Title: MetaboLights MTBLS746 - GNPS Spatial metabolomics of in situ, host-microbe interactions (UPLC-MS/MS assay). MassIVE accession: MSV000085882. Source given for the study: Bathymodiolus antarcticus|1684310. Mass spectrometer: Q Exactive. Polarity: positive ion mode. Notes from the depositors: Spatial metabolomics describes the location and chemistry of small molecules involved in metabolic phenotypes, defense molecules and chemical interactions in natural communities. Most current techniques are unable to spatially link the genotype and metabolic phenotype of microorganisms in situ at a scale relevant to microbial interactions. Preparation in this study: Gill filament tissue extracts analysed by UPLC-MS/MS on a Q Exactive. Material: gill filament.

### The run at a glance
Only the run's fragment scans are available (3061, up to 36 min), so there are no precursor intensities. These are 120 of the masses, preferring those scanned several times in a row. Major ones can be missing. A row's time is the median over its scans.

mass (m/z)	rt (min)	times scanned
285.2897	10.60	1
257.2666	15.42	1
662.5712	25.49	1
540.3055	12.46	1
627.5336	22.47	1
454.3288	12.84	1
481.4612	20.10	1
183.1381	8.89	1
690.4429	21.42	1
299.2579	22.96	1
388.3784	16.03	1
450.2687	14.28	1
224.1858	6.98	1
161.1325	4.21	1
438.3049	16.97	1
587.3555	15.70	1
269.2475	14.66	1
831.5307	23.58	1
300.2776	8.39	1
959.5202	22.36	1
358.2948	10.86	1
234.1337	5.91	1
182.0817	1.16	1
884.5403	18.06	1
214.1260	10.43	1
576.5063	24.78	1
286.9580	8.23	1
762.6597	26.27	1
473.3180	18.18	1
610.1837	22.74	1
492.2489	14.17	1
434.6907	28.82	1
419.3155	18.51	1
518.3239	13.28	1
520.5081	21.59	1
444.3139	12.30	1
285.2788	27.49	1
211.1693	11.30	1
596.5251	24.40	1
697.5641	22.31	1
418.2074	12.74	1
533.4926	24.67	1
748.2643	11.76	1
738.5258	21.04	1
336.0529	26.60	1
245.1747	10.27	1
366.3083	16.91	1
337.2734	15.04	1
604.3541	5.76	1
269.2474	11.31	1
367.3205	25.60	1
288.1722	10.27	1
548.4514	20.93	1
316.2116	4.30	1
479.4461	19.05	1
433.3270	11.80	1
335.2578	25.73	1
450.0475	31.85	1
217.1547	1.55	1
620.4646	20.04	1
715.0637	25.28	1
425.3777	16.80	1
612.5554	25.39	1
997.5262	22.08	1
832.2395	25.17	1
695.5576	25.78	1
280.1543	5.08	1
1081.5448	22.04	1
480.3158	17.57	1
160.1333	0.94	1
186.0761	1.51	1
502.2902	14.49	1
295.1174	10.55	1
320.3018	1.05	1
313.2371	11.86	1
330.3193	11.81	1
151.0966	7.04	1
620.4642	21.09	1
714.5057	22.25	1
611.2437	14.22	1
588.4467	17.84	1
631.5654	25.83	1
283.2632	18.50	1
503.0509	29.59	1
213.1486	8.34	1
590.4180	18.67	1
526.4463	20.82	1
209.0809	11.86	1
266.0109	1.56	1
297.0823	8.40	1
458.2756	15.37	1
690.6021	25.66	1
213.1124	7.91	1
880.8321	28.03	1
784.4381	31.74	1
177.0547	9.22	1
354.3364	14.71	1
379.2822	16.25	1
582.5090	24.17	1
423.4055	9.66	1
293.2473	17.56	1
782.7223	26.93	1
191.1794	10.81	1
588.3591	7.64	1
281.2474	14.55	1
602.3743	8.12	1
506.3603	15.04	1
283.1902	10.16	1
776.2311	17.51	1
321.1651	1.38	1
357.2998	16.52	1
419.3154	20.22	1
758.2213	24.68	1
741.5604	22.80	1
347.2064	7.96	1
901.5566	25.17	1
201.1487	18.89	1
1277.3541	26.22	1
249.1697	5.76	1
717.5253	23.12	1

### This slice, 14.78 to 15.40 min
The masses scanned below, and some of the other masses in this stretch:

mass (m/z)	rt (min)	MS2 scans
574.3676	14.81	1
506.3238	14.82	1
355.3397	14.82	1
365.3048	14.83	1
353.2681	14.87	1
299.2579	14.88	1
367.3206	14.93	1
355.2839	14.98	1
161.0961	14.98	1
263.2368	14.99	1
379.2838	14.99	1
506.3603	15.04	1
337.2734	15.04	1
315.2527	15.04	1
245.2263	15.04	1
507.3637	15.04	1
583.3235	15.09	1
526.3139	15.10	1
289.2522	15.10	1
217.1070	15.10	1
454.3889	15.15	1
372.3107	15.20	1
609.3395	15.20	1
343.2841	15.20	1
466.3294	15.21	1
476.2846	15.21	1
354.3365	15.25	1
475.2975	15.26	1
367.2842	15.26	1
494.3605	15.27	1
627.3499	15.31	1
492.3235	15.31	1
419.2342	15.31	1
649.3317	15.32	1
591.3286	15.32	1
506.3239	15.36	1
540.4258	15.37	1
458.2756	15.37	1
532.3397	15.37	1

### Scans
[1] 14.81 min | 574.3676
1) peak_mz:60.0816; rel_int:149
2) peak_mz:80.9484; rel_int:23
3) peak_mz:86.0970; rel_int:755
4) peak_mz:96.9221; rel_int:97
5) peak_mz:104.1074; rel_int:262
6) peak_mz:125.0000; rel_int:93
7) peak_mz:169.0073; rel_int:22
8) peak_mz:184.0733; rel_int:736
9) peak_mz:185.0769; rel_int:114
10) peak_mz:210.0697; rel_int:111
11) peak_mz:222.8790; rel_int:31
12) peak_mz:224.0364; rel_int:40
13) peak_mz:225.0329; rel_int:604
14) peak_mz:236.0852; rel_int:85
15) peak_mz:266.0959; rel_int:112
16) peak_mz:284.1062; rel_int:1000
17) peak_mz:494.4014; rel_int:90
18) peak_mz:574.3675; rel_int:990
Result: Fragments with one fitting formula: 104.1074 C5H14NO+, 86.0970 C5H12N+. Commonly read as 104.1074 (choline), though other structures fit. No confident formula. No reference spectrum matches.

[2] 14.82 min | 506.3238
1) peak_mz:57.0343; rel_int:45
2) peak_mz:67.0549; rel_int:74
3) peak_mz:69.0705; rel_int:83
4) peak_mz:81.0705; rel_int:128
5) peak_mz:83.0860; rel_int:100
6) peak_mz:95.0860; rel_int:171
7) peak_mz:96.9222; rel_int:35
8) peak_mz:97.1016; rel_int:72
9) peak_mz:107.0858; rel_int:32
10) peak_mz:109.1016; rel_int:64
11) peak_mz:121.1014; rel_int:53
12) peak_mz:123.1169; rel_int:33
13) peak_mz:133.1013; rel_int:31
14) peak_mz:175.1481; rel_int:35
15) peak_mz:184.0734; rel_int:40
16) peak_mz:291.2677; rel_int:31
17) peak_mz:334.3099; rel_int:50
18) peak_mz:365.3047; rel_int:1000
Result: lysophosphatidylethanolamine; LPE 20:2; C25H48NO7P; [M+H]+. The chain is known only by its carbons and double bonds.
Annotated peaks:
m/z 121.1014 C9H13+
m/z 109.1016 C8H13+
m/z 97.1016 C7H13+
m/z 95.0860 C7H11+
m/z 83.0860 C6H11+
m/z 81.0705 C6H9+
m/z 69.0705 C5H9+
m/z 67.0549 C5H7+
m/z 57.0343 C3H5O+

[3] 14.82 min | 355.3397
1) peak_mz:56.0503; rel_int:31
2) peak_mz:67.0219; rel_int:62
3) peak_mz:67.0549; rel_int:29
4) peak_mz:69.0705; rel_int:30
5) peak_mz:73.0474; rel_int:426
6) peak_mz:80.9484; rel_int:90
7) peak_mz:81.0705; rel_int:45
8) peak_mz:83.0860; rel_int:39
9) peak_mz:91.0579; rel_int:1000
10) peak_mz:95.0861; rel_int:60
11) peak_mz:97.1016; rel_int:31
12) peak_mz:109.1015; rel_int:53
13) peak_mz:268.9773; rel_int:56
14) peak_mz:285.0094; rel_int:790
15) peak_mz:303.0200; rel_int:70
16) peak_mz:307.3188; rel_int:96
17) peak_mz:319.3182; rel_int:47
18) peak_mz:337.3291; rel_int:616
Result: Ion formula probably C22H44NO2+. The selected precursor is its M+1 isotope peak.

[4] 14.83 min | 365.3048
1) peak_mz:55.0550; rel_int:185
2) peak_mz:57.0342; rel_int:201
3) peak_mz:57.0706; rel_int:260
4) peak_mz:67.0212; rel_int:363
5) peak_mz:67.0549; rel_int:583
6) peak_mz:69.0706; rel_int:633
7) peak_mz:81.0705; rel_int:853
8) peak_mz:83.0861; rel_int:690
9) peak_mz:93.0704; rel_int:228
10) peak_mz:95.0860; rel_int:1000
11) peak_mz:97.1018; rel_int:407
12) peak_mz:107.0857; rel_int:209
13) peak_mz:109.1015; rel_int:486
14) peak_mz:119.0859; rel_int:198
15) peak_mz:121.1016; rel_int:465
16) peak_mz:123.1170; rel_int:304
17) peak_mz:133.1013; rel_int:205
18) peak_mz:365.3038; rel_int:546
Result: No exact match. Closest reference: MG 16:1 ([M+H-H2O]+ 311.2581), shifted by +54.0470 (+C4H6). Ion formula C23H41O3+. The formula is firmer than the structure.
Annotated peaks:
m/z 365.3038 C23H41O3+ precursor
m/z 133.1013 C10H13+
m/z 123.1170 C9H15+
m/z 121.1016 C9H13+
m/z 109.1015 C8H13+
m/z 107.0857 C8H11+
m/z 97.1018 C7H13+
m/z 95.0860 C7H11+
m/z 93.0704 C7H9+
m/z 83.0861 C6H11+
m/z 81.0705 C6H9+
m/z 69.0706 C5H9+
m/z 67.0549 C5H7+
m/z 57.0706 C4H9+
m/z 57.0342 C3H5O+
m/z 55.0550 C4H7+

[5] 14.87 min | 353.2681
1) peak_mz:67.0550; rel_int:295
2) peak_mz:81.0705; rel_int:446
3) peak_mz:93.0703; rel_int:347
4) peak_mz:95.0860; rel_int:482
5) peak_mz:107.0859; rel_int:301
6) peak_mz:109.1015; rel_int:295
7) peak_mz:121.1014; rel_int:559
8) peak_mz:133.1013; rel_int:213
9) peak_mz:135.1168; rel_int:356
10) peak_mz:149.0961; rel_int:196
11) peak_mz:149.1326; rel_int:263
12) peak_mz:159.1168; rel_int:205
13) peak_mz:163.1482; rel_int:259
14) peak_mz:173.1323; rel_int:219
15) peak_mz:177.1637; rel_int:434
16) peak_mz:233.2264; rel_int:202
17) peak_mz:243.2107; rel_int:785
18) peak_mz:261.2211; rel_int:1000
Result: C21H37O4+; most likely C21H36O4 as [M+H]+. No structure assigned.
Annotated peaks:
m/z 261.2211 C18H29O+ (loss of C3H8O3)
m/z 243.2107 C18H27+
m/z 233.2264 C17H29+
m/z 177.1637 C13H21+
m/z 173.1323 C13H17+
m/z 163.1482 C12H19+
m/z 159.1168 C12H15+
m/z 149.1326 C11H17+
m/z 149.0961 C10H13O+
m/z 135.1168 C10H15+
m/z 133.1013 C10H13+
m/z 121.1014 C9H13+
m/z 109.1015 C8H13+
m/z 107.0859 C8H11+
m/z 95.0860 C7H11+
m/z 93.0703 C7H9+
m/z 81.0705 C6H9+
m/z 67.0550 C5H7+

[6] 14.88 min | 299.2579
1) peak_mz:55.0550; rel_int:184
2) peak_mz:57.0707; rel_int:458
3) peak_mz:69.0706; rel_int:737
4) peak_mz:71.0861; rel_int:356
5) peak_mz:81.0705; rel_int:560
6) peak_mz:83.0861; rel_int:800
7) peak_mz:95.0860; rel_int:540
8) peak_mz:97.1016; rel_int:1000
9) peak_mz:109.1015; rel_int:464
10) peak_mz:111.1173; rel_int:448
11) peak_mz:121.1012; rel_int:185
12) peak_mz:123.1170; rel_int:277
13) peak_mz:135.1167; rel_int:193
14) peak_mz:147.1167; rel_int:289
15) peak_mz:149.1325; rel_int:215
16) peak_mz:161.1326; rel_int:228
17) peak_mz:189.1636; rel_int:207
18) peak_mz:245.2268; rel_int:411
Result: Composition C18H35O3+; not identified further.
Annotated peaks:
m/z 245.2268 C18H29+ (loss of 3 H2O)
m/z 161.1326 C12H17+
m/z 149.1325 C11H17+
m/z 147.1167 C11H15+
m/z 135.1167 C10H15+
m/z 123.1170 C9H15+
m/z 121.1012 C9H13+
m/z 111.1173 C8H15+
m/z 109.1015 C8H13+
m/z 97.1016 C7H13+
m/z 95.0860 C7H11+
m/z 83.0861 C6H11+
m/z 81.0705 C6H9+
m/z 71.0861 C5H11+
m/z 69.0706 C5H9+
m/z 57.0707 C4H9+
m/z 55.0550 C4H7+

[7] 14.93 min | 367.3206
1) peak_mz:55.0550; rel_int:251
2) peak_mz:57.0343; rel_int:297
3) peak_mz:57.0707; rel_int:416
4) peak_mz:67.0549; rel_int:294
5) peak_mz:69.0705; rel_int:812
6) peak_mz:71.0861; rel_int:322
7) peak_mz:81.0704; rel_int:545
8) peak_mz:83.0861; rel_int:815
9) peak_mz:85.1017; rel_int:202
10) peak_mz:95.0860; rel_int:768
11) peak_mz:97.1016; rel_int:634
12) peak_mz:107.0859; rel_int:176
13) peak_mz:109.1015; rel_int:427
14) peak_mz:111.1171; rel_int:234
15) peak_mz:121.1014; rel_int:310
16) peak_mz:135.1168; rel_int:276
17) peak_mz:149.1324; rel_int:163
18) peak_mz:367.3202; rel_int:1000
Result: Composition C23H43O3+; not identified further. Likely class: Glycerolipids.
Annotated peaks:
m/z 367.3202 C23H43O3+ precursor
m/z 149.1324 C11H17+
m/z 135.1168 C10H15+
m/z 121.1014 C9H13+
m/z 111.1171 C8H15+
m/z 109.1015 C8H13+
m/z 107.0859 C8H11+
m/z 97.1016 C7H13+
m/z 95.0860 C7H11+
m/z 85.1017 C6H13+
m/z 83.0861 C6H11+
m/z 81.0704 C6H9+
m/z 71.0861 C5H11+
m/z 69.0705 C5H9+
m/z 67.0549 C5H7+
m/z 57.0707 C4H9+
m/z 57.0343 C3H5O+
m/z 55.0550 C4H7+

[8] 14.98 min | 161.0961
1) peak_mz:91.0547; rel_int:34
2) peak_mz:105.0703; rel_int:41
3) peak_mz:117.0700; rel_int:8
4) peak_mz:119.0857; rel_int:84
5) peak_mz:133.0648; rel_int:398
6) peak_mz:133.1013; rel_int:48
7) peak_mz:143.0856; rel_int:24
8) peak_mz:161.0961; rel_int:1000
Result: Composition C11H13O+; not identified further.
Annotated peaks:
m/z 161.0961 C11H13O+ precursor
m/z 143.0856 C11H11+ (loss of H2O)
m/z 133.1013 C10H13+ (loss of CO)
m/z 133.0648 C9H9O+ (loss of C2H4)
m/z 119.0857 C9H11+ (loss of C2H2O)
m/z 105.0703 C8H9+ (loss of C3H4O)
m/z 91.0547 C7H7+ (loss of C4H6O)

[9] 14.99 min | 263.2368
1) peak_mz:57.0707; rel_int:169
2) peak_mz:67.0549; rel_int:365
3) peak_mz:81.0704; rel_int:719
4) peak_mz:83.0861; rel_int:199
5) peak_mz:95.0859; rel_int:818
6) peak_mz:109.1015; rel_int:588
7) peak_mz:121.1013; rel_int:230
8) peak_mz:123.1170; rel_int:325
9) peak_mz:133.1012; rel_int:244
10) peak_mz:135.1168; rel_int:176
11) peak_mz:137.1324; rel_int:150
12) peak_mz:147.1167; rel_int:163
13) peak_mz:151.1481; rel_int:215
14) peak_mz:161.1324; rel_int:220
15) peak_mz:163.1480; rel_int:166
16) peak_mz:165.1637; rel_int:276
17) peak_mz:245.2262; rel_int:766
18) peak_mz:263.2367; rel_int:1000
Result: Composition C18H31O+; not identified further. Likely class: Fatty Acyls.
Annotated peaks:
m/z 263.2367 C18H31O+ precursor
m/z 245.2262 C18H29+ (loss of H2O)
m/z 165.1637 C12H21+ (loss of C6H10O)
m/z 163.1480 C12H19+
m/z 161.1324 C12H17+
m/z 151.1481 C11H19+
m/z 147.1167 C11H15+
m/z 137.1324 C10H17+
m/z 135.1168 C10H15+
m/z 133.1012 C10H13+
m/z 123.1170 C9H15+
m/z 121.1013 C9H13+
m/z 109.1015 C8H13+
m/z 95.0859 C7H11+
m/z 83.0861 C6H11+
m/z 81.0704 C6H9+
m/z 67.0549 C5H7+
m/z 57.0707 C4H9+

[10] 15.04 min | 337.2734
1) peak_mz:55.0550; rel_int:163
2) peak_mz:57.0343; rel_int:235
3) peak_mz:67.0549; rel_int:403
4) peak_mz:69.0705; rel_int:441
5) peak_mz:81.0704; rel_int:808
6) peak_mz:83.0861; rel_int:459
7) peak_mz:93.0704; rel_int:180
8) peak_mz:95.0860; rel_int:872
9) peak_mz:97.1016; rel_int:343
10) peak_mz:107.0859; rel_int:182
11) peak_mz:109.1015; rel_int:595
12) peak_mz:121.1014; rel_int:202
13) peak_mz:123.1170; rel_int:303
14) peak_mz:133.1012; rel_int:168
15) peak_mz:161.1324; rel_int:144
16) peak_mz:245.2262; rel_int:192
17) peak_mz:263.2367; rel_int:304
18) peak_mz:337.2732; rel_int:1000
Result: A weak lead: MG 18:2, C21H38O4, [M+H-H2O]+.
Annotated peaks:
m/z 337.2732 C21H37O3+ precursor
m/z 245.2262 C18H29+ (loss of C3H8O3)
m/z 161.1324 C12H17+
m/z 133.1012 C10H13+
m/z 123.1170 C9H15+
m/z 121.1014 C9H13+
m/z 109.1015 C8H13+
m/z 107.0859 C8H11+
m/z 97.1016 C7H13+
m/z 95.0860 C7H11+
m/z 93.0704 C7H9+
m/z 83.0861 C6H11+
m/z 81.0704 C6H9+
m/z 69.0705 C5H9+
m/z 67.0549 C5H7+
m/z 57.0343 C3H5O+
m/z 55.0550 C4H7+

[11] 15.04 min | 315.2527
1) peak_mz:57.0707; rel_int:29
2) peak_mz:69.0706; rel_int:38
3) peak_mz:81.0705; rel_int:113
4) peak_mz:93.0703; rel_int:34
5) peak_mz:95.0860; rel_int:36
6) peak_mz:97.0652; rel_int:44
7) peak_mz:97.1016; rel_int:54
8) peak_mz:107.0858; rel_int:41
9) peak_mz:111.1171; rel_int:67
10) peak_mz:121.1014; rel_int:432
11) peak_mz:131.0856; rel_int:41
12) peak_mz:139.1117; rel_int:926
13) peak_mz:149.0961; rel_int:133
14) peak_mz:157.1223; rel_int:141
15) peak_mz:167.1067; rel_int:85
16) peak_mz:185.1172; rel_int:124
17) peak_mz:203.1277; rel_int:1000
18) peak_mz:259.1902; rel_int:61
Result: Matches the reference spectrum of Dibutyl sebacate. Formula C18H34O4, ion [M+H]+, structure CCCCOC(=O)CCCCCCCCC(=O)OCCCC. Belongs to Lipids and lipid-like molecules > Fatty Acyls.
Annotated peaks:
m/z 259.1902 C14H27O4+ (piece *OC(=O)CCCCCCCCC(=O)OCCCC)
m/z 203.1277 C10H19O4+
m/z 185.1172 C10H17O3+
m/z 167.1067 C10H15O2+
m/z 157.1223 C9H17O2+ (piece *CCCCC(=O)OCCCC)
m/z 149.0961 C10H13O+
m/z 139.1117 C9H15O+
m/z 131.0856 C10H11+
m/z 121.1014 C9H13+
m/z 111.1171 C8H15+
m/z 107.0858 C8H11+
m/z 97.1016 C7H13+
m/z 97.0652 C6H9O+
m/z 95.0860 C7H11+
m/z 93.0703 C7H9+
m/z 81.0705 C6H9+
m/z 69.0706 C5H9+
m/z 57.0707 C4H9+ (piece *CCCC)

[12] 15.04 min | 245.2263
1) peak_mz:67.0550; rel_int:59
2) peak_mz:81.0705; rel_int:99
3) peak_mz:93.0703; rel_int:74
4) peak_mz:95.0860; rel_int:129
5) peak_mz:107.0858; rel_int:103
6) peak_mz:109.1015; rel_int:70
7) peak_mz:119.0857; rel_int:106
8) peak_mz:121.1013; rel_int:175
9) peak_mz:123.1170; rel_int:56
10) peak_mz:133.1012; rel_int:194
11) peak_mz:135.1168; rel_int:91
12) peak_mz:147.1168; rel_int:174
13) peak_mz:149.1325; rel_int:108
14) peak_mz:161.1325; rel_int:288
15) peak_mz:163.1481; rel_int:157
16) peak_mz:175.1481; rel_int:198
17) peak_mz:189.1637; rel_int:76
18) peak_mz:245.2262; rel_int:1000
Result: Composition C18H29+; not identified further.
Annotated peaks:
m/z 245.2262 C18H29+ precursor
m/z 189.1637 C14H21+ (loss of C4H8)
m/z 175.1481 C13H19+ (loss of C5H10)
m/z 163.1481 C12H19+ (loss of C6H10)
m/z 161.1325 C12H17+ (loss of C6H12)
m/z 149.1325 C11H17+ (loss of C7H12)
m/z 147.1168 C11H15+ (loss of C7H14)
m/z 135.1168 C10H15+
m/z 133.1012 C10H13+
m/z 123.1170 C9H15+
m/z 121.1013 C9H13+
m/z 119.0857 C9H11+
m/z 109.1015 C8H13+
m/z 107.0858 C8H11+
m/z 95.0860 C7H11+
m/z 93.0703 C7H9+
m/z 81.0705 C6H9+
m/z 67.0550 C5H7+

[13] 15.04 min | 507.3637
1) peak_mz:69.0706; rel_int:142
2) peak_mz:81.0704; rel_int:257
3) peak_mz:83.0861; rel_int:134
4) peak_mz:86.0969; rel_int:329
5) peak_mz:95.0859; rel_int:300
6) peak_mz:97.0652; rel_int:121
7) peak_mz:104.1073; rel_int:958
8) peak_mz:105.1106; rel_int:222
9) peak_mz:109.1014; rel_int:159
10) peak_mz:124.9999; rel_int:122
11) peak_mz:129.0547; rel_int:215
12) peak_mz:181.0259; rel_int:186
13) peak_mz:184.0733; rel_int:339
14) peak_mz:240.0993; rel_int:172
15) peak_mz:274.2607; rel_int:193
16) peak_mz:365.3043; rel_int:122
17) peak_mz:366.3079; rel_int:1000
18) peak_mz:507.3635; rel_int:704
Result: Fragments with one fitting formula: 129.0547 C6H9O3+, 109.1014 C8H13+, 104.1073 C5H14NO+, 97.0652 C6H9O+, 95.0859 C7H11+, 86.0969 C5H12N+, 83.0861 C6H11+, 81.0704 C6H9+, 69.0706 C5H9+. Commonly read as 104.1073 (choline), though other structures fit. No confident formula. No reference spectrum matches.

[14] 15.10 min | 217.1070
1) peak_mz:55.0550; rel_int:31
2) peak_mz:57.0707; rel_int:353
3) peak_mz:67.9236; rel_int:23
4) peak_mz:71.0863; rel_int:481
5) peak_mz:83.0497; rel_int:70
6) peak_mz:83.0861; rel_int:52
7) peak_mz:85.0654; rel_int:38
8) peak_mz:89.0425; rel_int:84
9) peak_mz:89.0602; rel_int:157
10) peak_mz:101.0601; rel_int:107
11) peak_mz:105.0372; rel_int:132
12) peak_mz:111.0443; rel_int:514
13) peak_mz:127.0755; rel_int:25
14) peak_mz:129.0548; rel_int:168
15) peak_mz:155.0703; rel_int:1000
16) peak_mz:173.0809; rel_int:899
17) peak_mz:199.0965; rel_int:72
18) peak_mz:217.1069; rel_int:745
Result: Composition C10H17O5+; not identified further.
Annotated peaks:
m/z 217.1069 C10H17O5+ precursor
m/z 199.0965 C10H15O4+ (loss of H2O)
m/z 173.0809 C8H13O4+ (loss of C2H4O)
m/z 155.0703 C8H11O3+ (loss of C2H6O2)
m/z 129.0548 C6H9O3+ (loss of C4H8O2)
m/z 111.0443 C6H7O2+
m/z 101.0601 C5H9O2+
m/z 89.0602 C4H9O2+
m/z 83.0861 C6H11+
m/z 83.0497 C5H7O+
m/z 71.0863 C5H11+
m/z 57.0707 C4H9+

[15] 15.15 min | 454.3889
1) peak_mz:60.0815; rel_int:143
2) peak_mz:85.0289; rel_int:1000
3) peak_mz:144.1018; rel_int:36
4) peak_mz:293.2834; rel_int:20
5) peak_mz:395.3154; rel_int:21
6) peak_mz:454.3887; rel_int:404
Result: Lipid: CAR 20:1 (C27H51NO4, [M+H]+). The chain is known only by its carbons and double bonds.
Annotated peaks:
m/z 454.3887 C27H52NO4+ precursor
m/z 85.0289 C4H5O2+
m/z 60.0815 C3H10N+

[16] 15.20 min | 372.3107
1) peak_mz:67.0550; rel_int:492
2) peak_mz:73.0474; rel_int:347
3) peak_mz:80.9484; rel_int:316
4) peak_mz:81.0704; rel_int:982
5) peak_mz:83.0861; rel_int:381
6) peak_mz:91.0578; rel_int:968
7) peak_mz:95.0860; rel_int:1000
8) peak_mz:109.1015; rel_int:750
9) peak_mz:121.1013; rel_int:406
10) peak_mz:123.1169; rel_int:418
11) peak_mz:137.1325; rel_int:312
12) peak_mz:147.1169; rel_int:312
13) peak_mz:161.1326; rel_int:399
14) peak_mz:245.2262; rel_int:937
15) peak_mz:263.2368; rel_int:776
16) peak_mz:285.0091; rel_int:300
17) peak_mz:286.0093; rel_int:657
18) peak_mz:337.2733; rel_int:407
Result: Probably MG 18:2, C21H38O4, as [M+NH4]+.
Annotated peaks:
m/z 263.2368 C18H31O+
m/z 245.2262 C18H29+
m/z 161.1326 C12H17+
m/z 147.1169 C11H15+
m/z 137.1325 C10H17+
m/z 123.1169 C9H15+
m/z 121.1013 C9H13+
m/z 109.1015 C8H13+
m/z 95.0860 C7H11+
m/z 83.0861 C6H11+
m/z 81.0704 C6H9+
m/z 67.0550 C5H7+

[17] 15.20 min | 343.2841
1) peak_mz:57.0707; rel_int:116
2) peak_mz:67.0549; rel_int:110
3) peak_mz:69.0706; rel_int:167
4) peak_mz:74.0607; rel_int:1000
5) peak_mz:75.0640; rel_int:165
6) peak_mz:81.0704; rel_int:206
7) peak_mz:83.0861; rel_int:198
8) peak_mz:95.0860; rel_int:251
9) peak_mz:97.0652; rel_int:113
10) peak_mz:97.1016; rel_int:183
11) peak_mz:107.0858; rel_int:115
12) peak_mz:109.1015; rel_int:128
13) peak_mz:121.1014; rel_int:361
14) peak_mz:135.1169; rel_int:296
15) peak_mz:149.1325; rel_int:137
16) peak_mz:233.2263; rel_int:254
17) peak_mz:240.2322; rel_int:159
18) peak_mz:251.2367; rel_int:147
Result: Composition C20H39O4+; not identified further. Likely class: Glycerolipids.
Annotated peaks:
m/z 251.2367 C17H31O+ (loss of C3H8O3)
m/z 233.2263 C17H29+
m/z 149.1325 C11H17+
m/z 135.1169 C10H15+
m/z 121.1014 C9H13+
m/z 109.1015 C8H13+
m/z 107.0858 C8H11+
m/z 97.1016 C7H13+
m/z 97.0652 C6H9O+
m/z 95.0860 C7H11+
m/z 83.0861 C6H11+
m/z 81.0704 C6H9+
m/z 69.0706 C5H9+
m/z 67.0549 C5H7+
m/z 57.0707 C4H9+

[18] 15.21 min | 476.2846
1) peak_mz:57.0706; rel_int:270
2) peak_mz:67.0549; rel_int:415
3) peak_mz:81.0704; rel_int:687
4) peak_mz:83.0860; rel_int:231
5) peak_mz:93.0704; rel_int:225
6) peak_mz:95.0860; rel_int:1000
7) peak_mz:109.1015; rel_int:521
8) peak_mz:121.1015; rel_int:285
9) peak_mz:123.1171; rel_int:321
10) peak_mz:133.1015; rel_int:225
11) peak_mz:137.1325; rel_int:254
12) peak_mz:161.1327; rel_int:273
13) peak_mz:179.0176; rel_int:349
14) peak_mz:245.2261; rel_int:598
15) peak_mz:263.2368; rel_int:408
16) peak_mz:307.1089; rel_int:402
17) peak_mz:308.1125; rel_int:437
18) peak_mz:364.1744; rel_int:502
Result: Fragments with one fitting formula: 161.1327 C12H17+, 137.1325 C10H17+, 133.1015 C10H13+, 123.1171 C9H15+, 121.1015 C9H13+, 109.1015 C8H13+, 95.0860 C7H11+, 93.0704 C7H9+, 83.0860 C6H11+, 81.0704 C6H9+, 67.0549 C5H7+, 57.0706 C4H9+. No confident formula. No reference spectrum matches.

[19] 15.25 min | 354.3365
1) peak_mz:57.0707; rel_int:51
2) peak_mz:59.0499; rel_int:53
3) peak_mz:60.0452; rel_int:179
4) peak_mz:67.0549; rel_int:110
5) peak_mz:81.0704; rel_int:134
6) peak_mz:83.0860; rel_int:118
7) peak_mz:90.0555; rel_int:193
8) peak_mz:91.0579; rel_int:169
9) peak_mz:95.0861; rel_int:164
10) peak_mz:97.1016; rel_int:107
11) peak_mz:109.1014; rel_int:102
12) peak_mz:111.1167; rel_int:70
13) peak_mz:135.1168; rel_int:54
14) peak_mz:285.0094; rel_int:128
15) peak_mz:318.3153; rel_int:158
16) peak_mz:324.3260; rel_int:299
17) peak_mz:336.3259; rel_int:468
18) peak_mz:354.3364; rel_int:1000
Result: C22H44NO2+; most likely C22H43NO2 as [M+H]+. No structure assigned.
Annotated peaks:
m/z 354.3364 C22H44NO2+ precursor
m/z 336.3259 C22H42NO+ (loss of H2O)
m/z 324.3260 C21H42NO+ (loss of CH2O)
m/z 318.3153 C22H40N+ (loss of 2 H2O)
m/z 135.1168 C10H15+
m/z 111.1167 C8H15+
m/z 109.1014 C8H13+
m/z 97.1016 C7H13+
m/z 95.0861 C7H11+
m/z 90.0555 C3H8NO2+
m/z 83.0860 C6H11+
m/z 81.0704 C6H9+
m/z 67.0549 C5H7+
m/z 60.0452 C2H6NO+
m/z 59.0499 C3H7O+
m/z 57.0707 C4H9+

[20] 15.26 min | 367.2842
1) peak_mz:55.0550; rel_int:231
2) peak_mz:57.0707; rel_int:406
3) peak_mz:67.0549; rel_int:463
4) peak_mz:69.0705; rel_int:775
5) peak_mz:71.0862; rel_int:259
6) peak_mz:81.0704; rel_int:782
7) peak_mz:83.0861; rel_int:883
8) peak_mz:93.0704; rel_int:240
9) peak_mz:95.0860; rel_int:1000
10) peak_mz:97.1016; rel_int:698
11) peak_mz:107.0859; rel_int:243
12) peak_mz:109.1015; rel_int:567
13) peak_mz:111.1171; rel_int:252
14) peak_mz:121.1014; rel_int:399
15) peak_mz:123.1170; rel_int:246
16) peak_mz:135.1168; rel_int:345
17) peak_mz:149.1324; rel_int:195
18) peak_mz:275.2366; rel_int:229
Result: Composition C22H39O4+; not identified further.
Annotated peaks:
m/z 149.1324 C11H17+
m/z 135.1168 C10H15+
m/z 123.1170 C9H15+
m/z 121.1014 C9H13+
m/z 111.1171 C8H15+
m/z 109.1015 C8H13+
m/z 107.0859 C8H11+
m/z 97.1016 C7H13+
m/z 95.0860 C7H11+
m/z 93.0704 C7H9+
m/z 83.0861 C6H11+
m/z 81.0704 C6H9+
m/z 71.0862 C5H11+
m/z 69.0705 C5H9+
m/z 67.0549 C5H7+
m/z 57.0707 C4H9+
m/z 55.0550 C4H7+

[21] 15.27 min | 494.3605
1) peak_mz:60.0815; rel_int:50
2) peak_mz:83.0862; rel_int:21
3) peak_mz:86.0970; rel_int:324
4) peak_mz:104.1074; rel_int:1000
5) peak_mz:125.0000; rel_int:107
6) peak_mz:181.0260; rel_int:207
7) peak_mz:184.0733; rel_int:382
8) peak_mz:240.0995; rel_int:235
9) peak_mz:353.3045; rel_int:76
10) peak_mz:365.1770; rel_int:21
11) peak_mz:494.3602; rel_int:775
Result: C25H53NO6P+; most likely C25H52NO6P as [M+H]+. No structure assigned. Likely class: Glycerophospholipids.
Annotated peaks:
m/z 494.3602 C25H53NO6P+ precursor
m/z 240.0995 C8H19NO5P+
m/z 184.0733 C5H15NO4P+
m/z 181.0260 C5H10O5P+
m/z 125.0000 C2H6O4P+
m/z 104.1074 C5H14NO+
m/z 86.0970 C5H12N+
m/z 60.0815 C3H10N+

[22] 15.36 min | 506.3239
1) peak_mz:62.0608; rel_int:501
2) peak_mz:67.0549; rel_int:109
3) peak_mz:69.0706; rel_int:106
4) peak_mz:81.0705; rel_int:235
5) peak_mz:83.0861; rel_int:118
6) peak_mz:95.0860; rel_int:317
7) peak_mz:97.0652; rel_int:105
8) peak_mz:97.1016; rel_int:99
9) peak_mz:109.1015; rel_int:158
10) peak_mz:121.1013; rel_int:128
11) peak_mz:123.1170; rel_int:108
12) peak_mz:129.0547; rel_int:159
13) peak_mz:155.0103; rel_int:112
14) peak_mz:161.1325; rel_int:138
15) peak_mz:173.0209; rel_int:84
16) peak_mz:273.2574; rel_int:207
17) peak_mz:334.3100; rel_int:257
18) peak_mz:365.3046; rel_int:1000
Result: Level 3: LPE 20:2 | C25H48NO7P | [M+H]+. The chain is known only by its carbons and double bonds.
Annotated peaks:
m/z 173.0209 C3H10O6P+
m/z 161.1325 C12H17+
m/z 155.0103 C3H8O5P+
m/z 129.0547 C6H9O3+
m/z 123.1170 C9H15+
m/z 121.1013 C9H13+
m/z 109.1015 C8H13+
m/z 97.1016 C7H13+
m/z 97.0652 C6H9O+
m/z 95.0860 C7H11+
m/z 83.0861 C6H11+
m/z 81.0705 C6H9+
m/z 69.0706 C5H9+
m/z 67.0549 C5H7+
m/z 62.0608 C2H8NO+

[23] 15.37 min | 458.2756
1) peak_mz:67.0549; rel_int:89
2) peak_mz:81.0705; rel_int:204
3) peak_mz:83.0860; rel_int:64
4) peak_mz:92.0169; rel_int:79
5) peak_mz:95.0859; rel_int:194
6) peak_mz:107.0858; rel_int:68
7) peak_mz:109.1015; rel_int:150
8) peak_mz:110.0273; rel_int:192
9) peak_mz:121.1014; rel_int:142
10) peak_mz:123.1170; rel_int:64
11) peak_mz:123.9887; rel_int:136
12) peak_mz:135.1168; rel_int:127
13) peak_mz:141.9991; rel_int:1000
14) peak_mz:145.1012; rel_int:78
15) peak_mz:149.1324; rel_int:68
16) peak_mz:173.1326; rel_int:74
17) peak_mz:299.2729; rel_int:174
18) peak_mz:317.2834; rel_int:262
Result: Fragments with one fitting formula: 173.1326 C13H17+, 149.1324 C11H17+, 145.1012 C11H13+, 135.1168 C10H15+, 123.1170 C9H15+, 121.1014 C9H13+, 109.1015 C8H13+, 107.0858 C8H11+, 95.0859 C7H11+, 83.0860 C6H11+, 81.0705 C6H9+, 67.0549 C5H7+. Formula candidates: C24H44NO3S2+ 0.10. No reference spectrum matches.

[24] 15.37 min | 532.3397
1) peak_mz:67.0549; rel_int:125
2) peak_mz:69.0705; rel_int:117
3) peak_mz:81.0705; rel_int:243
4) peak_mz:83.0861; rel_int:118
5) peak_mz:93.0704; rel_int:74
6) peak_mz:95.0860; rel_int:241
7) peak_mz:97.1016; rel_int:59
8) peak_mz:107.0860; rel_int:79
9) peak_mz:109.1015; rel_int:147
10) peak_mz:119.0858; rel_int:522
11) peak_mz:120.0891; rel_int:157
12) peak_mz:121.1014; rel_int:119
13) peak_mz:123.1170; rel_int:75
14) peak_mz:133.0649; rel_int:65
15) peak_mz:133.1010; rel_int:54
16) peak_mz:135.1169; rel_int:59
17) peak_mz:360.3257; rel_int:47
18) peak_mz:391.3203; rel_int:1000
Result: lysophosphatidylethanolamine; LPE 22:3; C27H50NO7P; [M+H]+. The chain is known only by its carbons and double bonds.
Annotated peaks:
m/z 135.1169 C10H15+
m/z 133.1010 C10H13+
m/z 133.0649 C9H9O+
m/z 123.1170 C9H15+
m/z 121.1014 C9H13+
m/z 119.0858 C9H11+
m/z 109.1015 C8H13+
m/z 107.0860 C8H11+
m/z 97.1016 C7H13+
m/z 95.0860 C7H11+
m/z 93.0704 C7H9+
m/z 83.0861 C6H11+
m/z 81.0705 C6H9+
m/z 69.0705 C5H9+
m/z 67.0549 C5H7+

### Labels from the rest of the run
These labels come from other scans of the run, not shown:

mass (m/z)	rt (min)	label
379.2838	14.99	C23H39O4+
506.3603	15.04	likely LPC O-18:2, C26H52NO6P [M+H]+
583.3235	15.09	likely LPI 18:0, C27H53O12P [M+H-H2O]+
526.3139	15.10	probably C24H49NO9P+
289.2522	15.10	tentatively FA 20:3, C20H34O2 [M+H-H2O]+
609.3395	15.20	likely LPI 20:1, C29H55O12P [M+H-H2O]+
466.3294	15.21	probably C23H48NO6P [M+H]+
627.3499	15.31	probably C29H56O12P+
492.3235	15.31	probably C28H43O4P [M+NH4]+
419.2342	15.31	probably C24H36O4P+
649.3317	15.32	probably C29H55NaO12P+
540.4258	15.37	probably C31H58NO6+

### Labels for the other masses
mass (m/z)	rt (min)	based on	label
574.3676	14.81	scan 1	not assigned
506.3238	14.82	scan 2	LPE 20:2, C25H48NO7P [M+H]+
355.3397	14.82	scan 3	perhaps an isotope peak of C22H44NO2+
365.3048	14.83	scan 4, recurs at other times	C23H41O3+ (perhaps background, or a peak's tail)
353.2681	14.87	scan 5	probably C21H36O4 [M+H]+
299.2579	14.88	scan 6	C18H35O3+
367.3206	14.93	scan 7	C23H43O3+
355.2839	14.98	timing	probably [M+H]+ of the molecule that gives 337.2734 (tentatively MG 18:2)
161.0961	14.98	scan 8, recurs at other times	C11H13O+ (perhaps background, or a peak's tail)
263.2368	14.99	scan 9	C18H31O+
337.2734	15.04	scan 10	tentatively MG 18:2, C21H38O4 [M+H-H2O]+
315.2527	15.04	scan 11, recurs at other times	putatively Dibutyl sebacate, C18H34O4 [M+H]+, usually a lab contaminant (perhaps background, or a peak's tail)
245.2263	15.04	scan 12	C18H29+
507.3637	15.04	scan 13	not assigned
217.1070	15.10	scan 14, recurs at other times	C10H17O5+ (perhaps background, or a peak's tail)
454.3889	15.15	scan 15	CAR 20:1, C27H51NO4 [M+H]+
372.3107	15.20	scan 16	likely MG 18:2, C21H38O4 [M+NH4]+
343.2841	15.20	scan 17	C20H39O4+
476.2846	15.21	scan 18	not assigned
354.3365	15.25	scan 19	probably C22H43NO2 [M+H]+
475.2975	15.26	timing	probably [M+H]+ of the molecule that gives 492.3235 (C28H43O4P)
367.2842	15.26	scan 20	C22H39O4+
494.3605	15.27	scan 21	probably C25H52NO6P [M+H]+
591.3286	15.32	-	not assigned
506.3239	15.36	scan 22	LPE 20:2, C25H48NO7P [M+H]+
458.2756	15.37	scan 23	not assigned
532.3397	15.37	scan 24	LPE 22:3, C27H50NO7P [M+H]+

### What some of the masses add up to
- At 15.04 min, 2 masses probably come from one molecule, tentatively MG 18:2 (C21H38O4): 337.2734 [M+H-H2O]+ and 355.2839 [M+H]+.
- At 15.31 min, 2 masses probably come from one molecule, C28H43O4P: 492.3235 [M+NH4]+ and 475.2975 [M+H]+.